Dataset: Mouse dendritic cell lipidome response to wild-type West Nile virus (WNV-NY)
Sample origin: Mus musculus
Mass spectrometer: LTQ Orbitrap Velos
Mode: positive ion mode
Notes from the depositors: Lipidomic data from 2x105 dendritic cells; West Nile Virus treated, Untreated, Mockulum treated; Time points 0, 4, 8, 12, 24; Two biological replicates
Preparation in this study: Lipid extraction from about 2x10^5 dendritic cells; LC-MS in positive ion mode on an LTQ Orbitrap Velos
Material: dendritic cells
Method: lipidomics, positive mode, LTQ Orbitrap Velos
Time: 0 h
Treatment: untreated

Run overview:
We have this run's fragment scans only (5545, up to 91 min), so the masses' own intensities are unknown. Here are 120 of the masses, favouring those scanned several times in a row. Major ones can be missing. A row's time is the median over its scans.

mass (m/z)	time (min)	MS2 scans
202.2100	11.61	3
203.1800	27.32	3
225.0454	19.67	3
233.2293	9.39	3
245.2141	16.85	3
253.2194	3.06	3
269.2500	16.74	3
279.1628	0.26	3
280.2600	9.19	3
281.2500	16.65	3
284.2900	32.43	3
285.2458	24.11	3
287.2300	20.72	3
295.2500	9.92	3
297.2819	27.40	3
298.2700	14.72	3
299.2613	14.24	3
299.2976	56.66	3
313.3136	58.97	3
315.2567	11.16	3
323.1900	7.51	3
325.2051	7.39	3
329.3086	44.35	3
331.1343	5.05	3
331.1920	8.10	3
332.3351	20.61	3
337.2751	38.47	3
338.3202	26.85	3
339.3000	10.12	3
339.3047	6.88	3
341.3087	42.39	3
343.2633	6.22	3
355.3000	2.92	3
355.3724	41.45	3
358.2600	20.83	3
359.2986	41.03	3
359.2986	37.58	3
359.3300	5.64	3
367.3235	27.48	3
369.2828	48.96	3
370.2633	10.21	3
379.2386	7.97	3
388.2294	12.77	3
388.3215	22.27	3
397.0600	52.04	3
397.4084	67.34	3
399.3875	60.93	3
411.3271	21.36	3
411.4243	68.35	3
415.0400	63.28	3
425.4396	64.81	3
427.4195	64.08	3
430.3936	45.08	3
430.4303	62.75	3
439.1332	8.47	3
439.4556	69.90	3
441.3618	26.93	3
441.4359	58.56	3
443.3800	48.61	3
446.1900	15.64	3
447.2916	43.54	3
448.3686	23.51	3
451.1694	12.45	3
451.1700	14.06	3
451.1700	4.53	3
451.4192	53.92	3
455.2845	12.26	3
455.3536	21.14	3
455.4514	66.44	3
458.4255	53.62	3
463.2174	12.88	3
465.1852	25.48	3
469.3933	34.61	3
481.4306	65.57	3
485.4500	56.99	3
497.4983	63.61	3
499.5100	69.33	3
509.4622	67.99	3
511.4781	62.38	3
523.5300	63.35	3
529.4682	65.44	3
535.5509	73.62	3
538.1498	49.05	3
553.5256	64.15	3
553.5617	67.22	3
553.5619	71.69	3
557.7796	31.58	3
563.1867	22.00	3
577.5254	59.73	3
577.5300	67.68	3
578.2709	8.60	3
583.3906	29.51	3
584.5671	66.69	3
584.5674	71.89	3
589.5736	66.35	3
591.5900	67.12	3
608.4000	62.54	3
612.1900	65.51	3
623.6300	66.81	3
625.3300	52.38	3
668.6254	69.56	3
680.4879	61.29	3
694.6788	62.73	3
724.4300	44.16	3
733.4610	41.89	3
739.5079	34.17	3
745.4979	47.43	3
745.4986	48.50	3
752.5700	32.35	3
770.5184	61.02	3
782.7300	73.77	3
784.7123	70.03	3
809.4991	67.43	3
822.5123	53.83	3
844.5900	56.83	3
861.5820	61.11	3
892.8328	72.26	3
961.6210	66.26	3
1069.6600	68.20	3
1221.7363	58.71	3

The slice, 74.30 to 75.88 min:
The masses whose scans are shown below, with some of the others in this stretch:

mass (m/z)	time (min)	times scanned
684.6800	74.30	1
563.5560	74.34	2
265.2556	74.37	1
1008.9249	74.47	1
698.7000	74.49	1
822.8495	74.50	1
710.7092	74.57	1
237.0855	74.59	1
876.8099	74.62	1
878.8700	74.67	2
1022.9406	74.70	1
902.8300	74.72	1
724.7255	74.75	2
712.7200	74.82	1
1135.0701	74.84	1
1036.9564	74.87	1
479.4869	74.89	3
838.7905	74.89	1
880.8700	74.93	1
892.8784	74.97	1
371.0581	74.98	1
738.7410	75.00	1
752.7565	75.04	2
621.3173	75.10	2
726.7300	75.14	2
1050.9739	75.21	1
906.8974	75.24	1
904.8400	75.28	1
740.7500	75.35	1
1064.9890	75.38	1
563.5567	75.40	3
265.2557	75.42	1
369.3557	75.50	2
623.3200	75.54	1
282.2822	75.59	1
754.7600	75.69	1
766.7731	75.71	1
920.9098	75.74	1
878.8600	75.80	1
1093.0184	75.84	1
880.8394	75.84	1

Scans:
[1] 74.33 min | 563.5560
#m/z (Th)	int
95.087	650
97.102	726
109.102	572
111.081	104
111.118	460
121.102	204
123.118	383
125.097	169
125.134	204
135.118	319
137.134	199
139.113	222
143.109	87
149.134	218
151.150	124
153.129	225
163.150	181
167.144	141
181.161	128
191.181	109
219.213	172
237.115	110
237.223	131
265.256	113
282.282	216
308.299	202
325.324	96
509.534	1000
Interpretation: Likely formula C36H70N2O2 ([M+H]+, ion C36H71N2O2+).
Fragment ions: 95.087: C7H11+ | 97.102: C7H13+ | 109.102: C8H13+ | 111.081: C7H11O+ | 111.118: C8H15+ | 121.102: C9H13+ | 123.118: C9H15+ | 125.097: C8H13O+ | 125.134: C9H17+ | 135.118: C10H15+ | 137.134: C10H17+ | 139.113: C9H15O+ | 143.109: C8H15O2+ | 149.134: C11H17+ | 151.150: C11H19+ | 153.129: C10H17O+ | 163.150: C12H19+ | 167.144: C11H19O+ | 181.161: C12H21O+ | 191.181: C14H23+ | 219.213: C16H27+ | 237.223: C16H29O+ | 265.256: C18H33O+ | 282.282: C18H36NO+ | 308.299: C20H38NO+ | 325.324: C20H41N2O+ | 509.534: C34H69O2+ (loss of C2H2N2)

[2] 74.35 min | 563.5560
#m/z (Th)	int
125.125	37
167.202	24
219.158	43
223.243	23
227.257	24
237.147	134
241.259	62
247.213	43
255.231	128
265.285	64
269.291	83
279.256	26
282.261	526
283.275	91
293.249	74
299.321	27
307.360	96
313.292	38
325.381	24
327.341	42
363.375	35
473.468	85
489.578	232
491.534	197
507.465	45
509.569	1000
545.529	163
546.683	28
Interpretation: Ion formula probably C36H71N2O2+. A better scan would help confirm this.

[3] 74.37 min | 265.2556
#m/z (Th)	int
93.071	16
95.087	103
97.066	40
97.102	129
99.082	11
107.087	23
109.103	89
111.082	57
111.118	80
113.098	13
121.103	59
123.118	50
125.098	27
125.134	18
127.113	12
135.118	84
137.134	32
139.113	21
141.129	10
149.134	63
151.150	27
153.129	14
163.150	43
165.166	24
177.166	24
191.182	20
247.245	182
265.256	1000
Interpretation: Ion formula probably C18H33O+.
Fragment ions: 93.071: C7H9+ | 95.087: C7H11+ | 97.066: C6H9O+ | 97.102: C7H13+ | 99.082: C6H11O+ | 107.087: C8H11+ | 109.103: C8H13+ | 111.082: C7H11O+ | 111.118: C8H15+ | 113.098: C7H13O+ | 121.103: C9H13+ | 123.118: C9H15+ | 125.098: C8H13O+ | 125.134: C9H17+ | 127.113: C8H15O+ | 135.118: C10H15+ | 137.134: C10H17+ | 139.113: C9H15O+ | 141.129: C9H17O+ | 149.134: C11H17+ | 151.150: C11H19+ | 153.129: C10H17O+ | 163.150: C12H19+ | 165.166: C12H21+ | 177.166: C13H21+ (loss of C5H12O) | 191.182: C14H23+ (loss of C4H10O) | 247.245: C18H31+ (loss of H2O) | 265.256: C18H33O+ (precursor)

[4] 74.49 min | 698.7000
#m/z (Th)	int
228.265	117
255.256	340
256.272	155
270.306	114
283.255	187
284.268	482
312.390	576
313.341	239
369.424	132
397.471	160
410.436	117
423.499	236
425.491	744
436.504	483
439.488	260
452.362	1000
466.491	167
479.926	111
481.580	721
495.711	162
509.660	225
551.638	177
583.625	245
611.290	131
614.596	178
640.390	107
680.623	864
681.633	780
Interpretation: Ion formula probably C44H90NO4+. The selected precursor is its M+2 isotope peak.

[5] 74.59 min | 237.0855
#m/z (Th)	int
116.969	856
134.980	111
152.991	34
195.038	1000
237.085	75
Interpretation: Reads as calcium adduct ion (CaC8H21O3S+). A better scan would help confirm this.

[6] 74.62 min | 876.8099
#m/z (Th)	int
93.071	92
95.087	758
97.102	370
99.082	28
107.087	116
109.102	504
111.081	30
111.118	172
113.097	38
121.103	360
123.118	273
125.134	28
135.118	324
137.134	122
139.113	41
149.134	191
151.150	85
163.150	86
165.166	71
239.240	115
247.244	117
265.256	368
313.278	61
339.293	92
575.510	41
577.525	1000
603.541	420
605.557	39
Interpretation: Likely formula C55H102O6 ([M+NH4]+, ion C55H106NO6+). Class: Glycerolipids.
Fragment ions: 93.071: C7H9+ | 95.087: C7H11+ | 97.102: C7H13+ | 107.087: C8H11+ | 109.102: C8H13+ | 111.118: C8H15+ | 121.103: C9H13+ | 123.118: C9H15+ | 135.118: C10H15+ | 137.134: C10H17+ | 139.113: C9H15O+ | 149.134: C11H17+ | 151.150: C11H19+ | 163.150: C12H19+ | 165.166: C12H21+ | 239.240: C16H31O+ | 247.244: C18H31+ | 265.256: C18H33O+ | 313.278: C19H37O3+ | 339.293: C21H39O3+ | 575.510: C37H67O4+ | 577.525: C37H69O4+ | 603.541: C39H71O4+

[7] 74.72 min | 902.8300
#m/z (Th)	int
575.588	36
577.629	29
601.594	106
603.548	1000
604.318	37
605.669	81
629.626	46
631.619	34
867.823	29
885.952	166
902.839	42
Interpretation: Ion formula probably C57H108NO6+. Class: Glycerolipids. A better scan would help confirm this.
Fragment ions: 601.594: C41H77O2+ | 605.669: C42H85O+ | 629.626: C43H81O2+

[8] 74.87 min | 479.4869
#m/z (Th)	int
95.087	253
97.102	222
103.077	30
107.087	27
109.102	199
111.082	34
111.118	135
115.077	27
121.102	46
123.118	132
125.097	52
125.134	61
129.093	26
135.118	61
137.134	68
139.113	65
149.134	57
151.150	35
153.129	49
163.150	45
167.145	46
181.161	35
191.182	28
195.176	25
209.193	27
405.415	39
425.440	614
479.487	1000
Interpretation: Ion formula probably C32H63O2+.
Fragment ions: 95.087: C7H11+ | 97.102: C7H13+ | 103.077: C5H11O2+ | 107.087: C8H11+ | 109.102: C8H13+ | 111.082: C7H11O+ | 111.118: C8H15+ | 115.077: C6H11O2+ | 121.102: C9H13+ | 123.118: C9H15+ | 125.097: C8H13O+ | 125.134: C9H17+ | 129.093: C7H13O2+ | 135.118: C10H15+ | 137.134: C10H17+ | 139.113: C9H15O+ | 149.134: C11H17+ | 151.150: C11H19+ | 153.129: C10H17O+ | 163.150: C12H19+ | 167.145: C11H19O+ | 181.161: C12H21O+ | 191.182: C14H23+ | 195.176: C13H23O+ | 209.193: C14H25O+ | 405.415: C28H53O+ (loss of C4H10O) | 425.440: C28H57O2+ (loss of C4H6) | 479.487: C32H63O2+ (precursor)

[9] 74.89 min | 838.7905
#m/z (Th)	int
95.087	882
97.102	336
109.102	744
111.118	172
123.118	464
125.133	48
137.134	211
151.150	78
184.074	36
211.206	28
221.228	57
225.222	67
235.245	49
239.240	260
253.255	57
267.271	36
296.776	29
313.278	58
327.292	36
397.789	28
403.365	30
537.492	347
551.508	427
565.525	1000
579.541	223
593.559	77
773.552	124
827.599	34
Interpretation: Ion formula probably C52H104NO6+.
Fragment ions: 95.087: C7H11+ | 97.102: C7H13+ | 109.102: C8H13+ | 111.118: C8H15+ | 123.118: C9H15+ | 125.133: C9H17+ | 137.134: C10H17+ | 151.150: C11H19+ | 221.228: C16H29+ | 225.222: C15H29O+ | 235.245: C17H31+ | 239.240: C16H31O+ | 253.255: C17H33O+ | 313.278: C19H37O3+ | 537.492: C34H65O4+ | 551.508: C35H67O4+ | 565.525: C36H69O4+ | 579.541: C37H71O4+ | 593.559: C38H73O4+

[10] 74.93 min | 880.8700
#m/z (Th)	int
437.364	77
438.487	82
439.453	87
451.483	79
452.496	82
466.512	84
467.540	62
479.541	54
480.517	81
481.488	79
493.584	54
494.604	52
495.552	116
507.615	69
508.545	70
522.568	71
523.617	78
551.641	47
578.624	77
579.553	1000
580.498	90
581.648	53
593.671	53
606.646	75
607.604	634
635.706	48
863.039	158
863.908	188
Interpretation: Ion formula probably C56H112NO5+. The selected precursor is its M+2 isotope peak.

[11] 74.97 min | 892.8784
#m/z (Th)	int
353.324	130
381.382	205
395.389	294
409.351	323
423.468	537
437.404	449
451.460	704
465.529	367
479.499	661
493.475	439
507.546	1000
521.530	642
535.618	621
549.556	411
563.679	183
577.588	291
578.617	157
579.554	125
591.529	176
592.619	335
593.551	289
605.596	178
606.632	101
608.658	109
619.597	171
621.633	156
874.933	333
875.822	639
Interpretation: Ion formula probably C57H114NO5+. A better scan would help confirm this.
Fragment ions: 353.324: C26H41+ | 395.389: C26H51O2+ | 409.351: C29H45O+ | 437.404: C28H53O3+ | 451.460: C30H59O2+ | 521.530: C35H69O2+ | 535.618: C38H79+ | 593.551: C38H73O4+ | 605.596: C40H77O3+ | 606.632: C40H80NO2+

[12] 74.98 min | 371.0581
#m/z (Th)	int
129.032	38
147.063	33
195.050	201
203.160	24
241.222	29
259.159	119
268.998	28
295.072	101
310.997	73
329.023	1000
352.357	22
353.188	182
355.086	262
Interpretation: Reads as metal adduct ion. A better scan would help confirm this.

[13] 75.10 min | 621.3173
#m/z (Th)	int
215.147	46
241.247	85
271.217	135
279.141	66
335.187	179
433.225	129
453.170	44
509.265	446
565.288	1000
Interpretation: Likely formula C33H50O7P2 ([M+H]+, ion C33H51O7P2+). A better scan would help confirm this.
Fragment ions: 215.147: C15H19O+ | 565.288: C30H47O6P2+ (loss of C3H4O)
Possible structures for C33H50O7P2 [M+H]+ (probability): CC(C)(C)c1ccc(OP2OCC3(CO2)COP(=O)(Oc2ccc(C(C)(C)C)cc2C(C)(C)C)OC3)c(C(C)(C)C)c1 (29%) | CC(C)(C)c1ccc(OP2(=O)OCC3(CO2)COP(=O)(c2ccc(C(C)(C)C)cc2C(C)(C)C)OC3)c(C(C)(C)C)c1 (in silico) (3%) | not listed (68%)

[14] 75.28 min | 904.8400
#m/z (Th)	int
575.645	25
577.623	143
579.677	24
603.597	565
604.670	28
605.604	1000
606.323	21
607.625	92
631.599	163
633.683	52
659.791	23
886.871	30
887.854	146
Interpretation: Ion formula probably C57H110NO6+. A better scan would help confirm this.

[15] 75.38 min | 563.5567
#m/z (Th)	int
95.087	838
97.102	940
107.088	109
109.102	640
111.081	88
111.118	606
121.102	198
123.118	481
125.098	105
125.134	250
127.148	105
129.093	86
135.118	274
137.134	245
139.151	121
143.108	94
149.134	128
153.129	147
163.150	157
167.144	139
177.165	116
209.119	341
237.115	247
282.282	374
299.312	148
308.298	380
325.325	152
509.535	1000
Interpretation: Likely formula C36H70N2O2 ([M+H]+, ion C36H71N2O2+).
Fragment ions: 95.087: C7H11+ | 97.102: C7H13+ | 107.088: C8H11+ | 109.102: C8H13+ | 111.081: C7H11O+ | 111.118: C8H15+ | 121.102: C9H13+ | 123.118: C9H15+ | 125.098: C8H13O+ | 125.134: C9H17+ | 127.148: C9H19+ | 129.093: C7H13O2+ | 135.118: C10H15+ | 137.134: C10H17+ | 139.151: C10H19+ | 143.108: C8H15O2+ | 149.134: C11H17+ | 153.129: C10H17O+ | 163.150: C12H19+ | 167.144: C11H19O+ | 177.165: C13H21+ | 282.282: C18H36NO+ | 299.312: C18H39N2O+ | 308.298: C20H38NO+ | 325.325: C20H41N2O+ | 509.535: C34H69O2+ (loss of C2H2N2)

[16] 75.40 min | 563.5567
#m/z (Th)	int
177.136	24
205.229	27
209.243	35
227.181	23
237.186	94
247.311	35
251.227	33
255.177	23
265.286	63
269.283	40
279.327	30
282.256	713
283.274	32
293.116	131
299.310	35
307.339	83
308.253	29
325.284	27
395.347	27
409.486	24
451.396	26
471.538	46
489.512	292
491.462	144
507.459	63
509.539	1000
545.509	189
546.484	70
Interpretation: Likely formula C36H70N2O2 ([M+H]+, ion C36H71N2O2+). A better scan would help confirm this.
Fragment ions: 237.186: C15H25O2+ | 307.339: C22H43+ | 489.512: C34H65O+ (loss of C2H6N2O) | 491.462: C31H59N2O2+ (loss of C5H12) | 509.539: C34H69O2+ (loss of C2H2N2)

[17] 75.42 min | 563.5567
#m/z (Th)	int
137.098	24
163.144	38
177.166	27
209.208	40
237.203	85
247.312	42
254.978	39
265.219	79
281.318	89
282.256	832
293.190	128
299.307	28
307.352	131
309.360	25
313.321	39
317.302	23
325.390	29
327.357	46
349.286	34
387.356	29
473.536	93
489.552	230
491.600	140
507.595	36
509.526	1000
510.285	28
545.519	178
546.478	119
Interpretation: Likely formula C36H70N2O2 ([M+H]+, ion C36H71N2O2+). A better scan would help confirm this.
Fragment ions: 265.219: C17H29O2+

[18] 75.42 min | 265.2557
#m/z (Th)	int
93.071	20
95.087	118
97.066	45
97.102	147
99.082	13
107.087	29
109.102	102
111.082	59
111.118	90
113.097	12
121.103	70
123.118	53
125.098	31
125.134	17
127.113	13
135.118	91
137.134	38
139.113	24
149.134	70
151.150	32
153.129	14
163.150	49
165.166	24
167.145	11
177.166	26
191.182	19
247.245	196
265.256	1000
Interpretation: Ion formula probably C18H33O+.
Fragment ions: 93.071: C7H9+ | 95.087: C7H11+ | 97.066: C6H9O+ | 97.102: C7H13+ | 99.082: C6H11O+ | 107.087: C8H11+ | 109.102: C8H13+ | 111.082: C7H11O+ | 111.118: C8H15+ | 113.097: C7H13O+ | 121.103: C9H13+ | 123.118: C9H15+ | 125.098: C8H13O+ | 125.134: C9H17+ | 127.113: C8H15O+ | 135.118: C10H15+ | 137.134: C10H17+ | 139.113: C9H15O+ | 149.134: C11H17+ | 151.150: C11H19+ | 153.129: C10H17O+ | 163.150: C12H19+ | 165.166: C12H21+ | 167.145: C11H19O+ (loss of C7H14) | 177.166: C13H21+ (loss of C5H12O) | 191.182: C14H23+ (loss of C4H10O) | 247.245: C18H31+ (loss of H2O) | 265.256: C18H33O+ (precursor)

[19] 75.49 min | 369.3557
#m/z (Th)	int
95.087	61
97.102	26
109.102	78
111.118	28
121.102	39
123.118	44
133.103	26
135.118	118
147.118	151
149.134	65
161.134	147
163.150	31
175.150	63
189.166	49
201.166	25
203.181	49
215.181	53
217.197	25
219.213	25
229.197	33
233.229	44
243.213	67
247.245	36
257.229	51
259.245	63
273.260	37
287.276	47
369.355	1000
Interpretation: Ion formula probably C27H45+. A better scan would help confirm this.
Fragment ions: 95.087: C7H11+ | 97.102: C7H13+ | 109.102: C8H13+ | 111.118: C8H15+ | 121.102: C9H13+ | 123.118: C9H15+ | 133.103: C10H13+ | 135.118: C10H15+ | 147.118: C11H15+ | 149.134: C11H17+ | 161.134: C12H17+ | 163.150: C12H19+ | 175.150: C13H19+ | 189.166: C14H21+ | 201.166: C15H21+ | 203.181: C15H23+ | 215.181: C16H23+ | 217.197: C16H25+ | 219.213: C16H27+ | 229.197: C17H25+ | 233.229: C17H29+ | 243.213: C18H27+ | 247.245: C18H31+ | 257.229: C19H29+ | 259.245: C19H31+ | 273.260: C20H33+ (loss of C7H12) | 287.276: C21H35+ (loss of C6H10) | 369.355: C27H45+ (precursor)
Possible structures for C27H48O2 [M+H-2H2O]+ (probability): 5-beta-cholestan-3-beta,6-beta-diol, CC(C)CCCC(C)C1CCC2C3CC(O)C4CC(O)CCC4(C)C3CCC12C (9%) | CC(C)CCCC(C)C1CCC2C3CCC4CC(O)CC(O)C4(C)C3CCC12C (4%) | 5beta-cholestane-3alpha,7alpha-diol, CC(C)CCCC(C)C1CCC2C3C(O)CC4CC(O)CCC4(C)C3CCC12C (4%) | 5alpha-Hydroxycholesterol, CC(C)CCCC(C)C1CCC2C3CCC4(O)CC(O)CCC4(C)C3CCC12C (4%) | not listed (79%)

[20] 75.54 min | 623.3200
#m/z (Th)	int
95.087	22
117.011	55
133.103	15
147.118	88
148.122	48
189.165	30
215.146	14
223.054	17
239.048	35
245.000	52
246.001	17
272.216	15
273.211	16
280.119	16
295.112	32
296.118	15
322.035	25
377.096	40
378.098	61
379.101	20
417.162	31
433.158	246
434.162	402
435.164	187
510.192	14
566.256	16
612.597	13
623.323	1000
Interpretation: Ion formula probably C33H51O7P2+. The selected precursor is its M+2 isotope peak.

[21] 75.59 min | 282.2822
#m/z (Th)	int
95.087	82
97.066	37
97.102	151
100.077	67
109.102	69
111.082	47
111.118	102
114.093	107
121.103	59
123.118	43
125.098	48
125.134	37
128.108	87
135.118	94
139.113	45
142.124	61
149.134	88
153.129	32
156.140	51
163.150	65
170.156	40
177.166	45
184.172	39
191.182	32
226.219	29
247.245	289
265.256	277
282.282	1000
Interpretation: Likely the lipid FA 18:1 amide (C18H35NO, [M+H]+).
Fragment ions: 95.087: C7H11+ | 97.066: C6H9O+ | 97.102: C7H13+ | 100.077: C5H10NO+ | 109.102: C8H13+ | 111.082: C7H11O+ | 111.118: C8H15+ | 114.093: C6H12NO+ | 121.103: C9H13+ | 123.118: C9H15+ | 125.098: C8H13O+ | 125.134: C9H17+ | 128.108: C7H14NO+ | 135.118: C10H15+ | 139.113: C9H15O+ | 142.124: C8H16NO+ | 149.134: C11H17+ | 153.129: C10H17O+ | 156.140: C9H18NO+ | 170.156: C10H20NO+ | 184.172: C11H22NO+ (loss of C7H14) | 226.219: C14H28NO+ (loss of C4H8) | 247.245: C18H31+ (loss of H2O + NH3) | 265.256: C18H33O+ (loss of NH3) | 282.282: C18H36NO+ (precursor)

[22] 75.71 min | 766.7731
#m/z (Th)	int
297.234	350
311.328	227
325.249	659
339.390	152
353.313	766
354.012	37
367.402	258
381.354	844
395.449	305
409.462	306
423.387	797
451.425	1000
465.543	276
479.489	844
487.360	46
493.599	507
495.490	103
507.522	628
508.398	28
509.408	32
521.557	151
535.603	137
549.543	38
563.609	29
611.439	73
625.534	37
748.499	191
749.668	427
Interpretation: Ion formula probably C49H100NO4+. A better scan would help confirm this.

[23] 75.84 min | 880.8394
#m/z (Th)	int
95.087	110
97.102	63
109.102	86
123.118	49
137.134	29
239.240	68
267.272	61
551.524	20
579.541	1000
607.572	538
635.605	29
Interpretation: Ion formula probably C55H110NO6+.
Fragment ions: 95.087: C7H11+ | 97.102: C7H13+ | 109.102: C8H13+ | 123.118: C9H15+ | 239.240: C16H31O+ | 267.272: C18H35O+ | 579.541: C37H71O4+ | 607.572: C39H75O4+

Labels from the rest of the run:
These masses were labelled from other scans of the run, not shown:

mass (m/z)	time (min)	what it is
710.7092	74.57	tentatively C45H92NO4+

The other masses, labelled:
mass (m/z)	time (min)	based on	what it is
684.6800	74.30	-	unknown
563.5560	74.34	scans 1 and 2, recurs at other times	probably C36H70N2O2 [M+H]+ (perhaps background, or a peak's tail)
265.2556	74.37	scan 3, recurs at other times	tentatively C18H33O+ (perhaps background, or a peak's tail)
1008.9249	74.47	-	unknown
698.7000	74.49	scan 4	perhaps an isotope peak of C44H90NO4+
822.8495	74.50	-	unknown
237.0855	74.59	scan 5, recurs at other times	probably a calcium adduct ion (perhaps background, or a peak's tail)
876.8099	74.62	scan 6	probably C55H102O6 [M+NH4]+
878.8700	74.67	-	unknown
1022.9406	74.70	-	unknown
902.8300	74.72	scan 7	tentatively C57H108NO6+
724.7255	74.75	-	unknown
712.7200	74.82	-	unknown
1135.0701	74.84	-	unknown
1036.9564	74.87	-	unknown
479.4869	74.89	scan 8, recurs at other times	tentatively C32H63O2+ (perhaps background, or a peak's tail)
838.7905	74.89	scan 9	tentatively C52H104NO6+
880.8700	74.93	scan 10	perhaps an isotope peak of C56H112NO5+
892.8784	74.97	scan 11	tentatively C57H114NO5+
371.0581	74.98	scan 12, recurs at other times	probably a metal adduct ion (perhaps background, or a peak's tail)
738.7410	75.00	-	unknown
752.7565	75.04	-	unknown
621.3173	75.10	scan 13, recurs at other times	probably C33H50O7P2 [M+H]+ (perhaps background, or a peak's tail)
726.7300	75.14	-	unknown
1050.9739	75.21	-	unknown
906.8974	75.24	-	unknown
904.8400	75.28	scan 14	tentatively C57H110NO6+
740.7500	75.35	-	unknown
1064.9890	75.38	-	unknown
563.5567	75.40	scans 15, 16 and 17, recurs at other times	probably C36H70N2O2 [M+H]+ (perhaps background, or a peak's tail)
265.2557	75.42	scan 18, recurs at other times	tentatively C18H33O+ (perhaps background, or a peak's tail)
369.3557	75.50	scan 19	tentatively C27H45+
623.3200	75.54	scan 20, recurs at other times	perhaps an isotope peak of C33H51O7P2+ (perhaps background, or a peak's tail)
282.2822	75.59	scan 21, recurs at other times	likely FA 18:1 amide, C18H35NO [M+H]+, usually a lab contaminant (perhaps background, or a peak's tail)
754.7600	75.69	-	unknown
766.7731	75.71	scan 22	tentatively C49H100NO4+
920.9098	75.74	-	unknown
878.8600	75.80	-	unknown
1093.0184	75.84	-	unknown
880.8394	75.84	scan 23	tentatively C55H110NO6+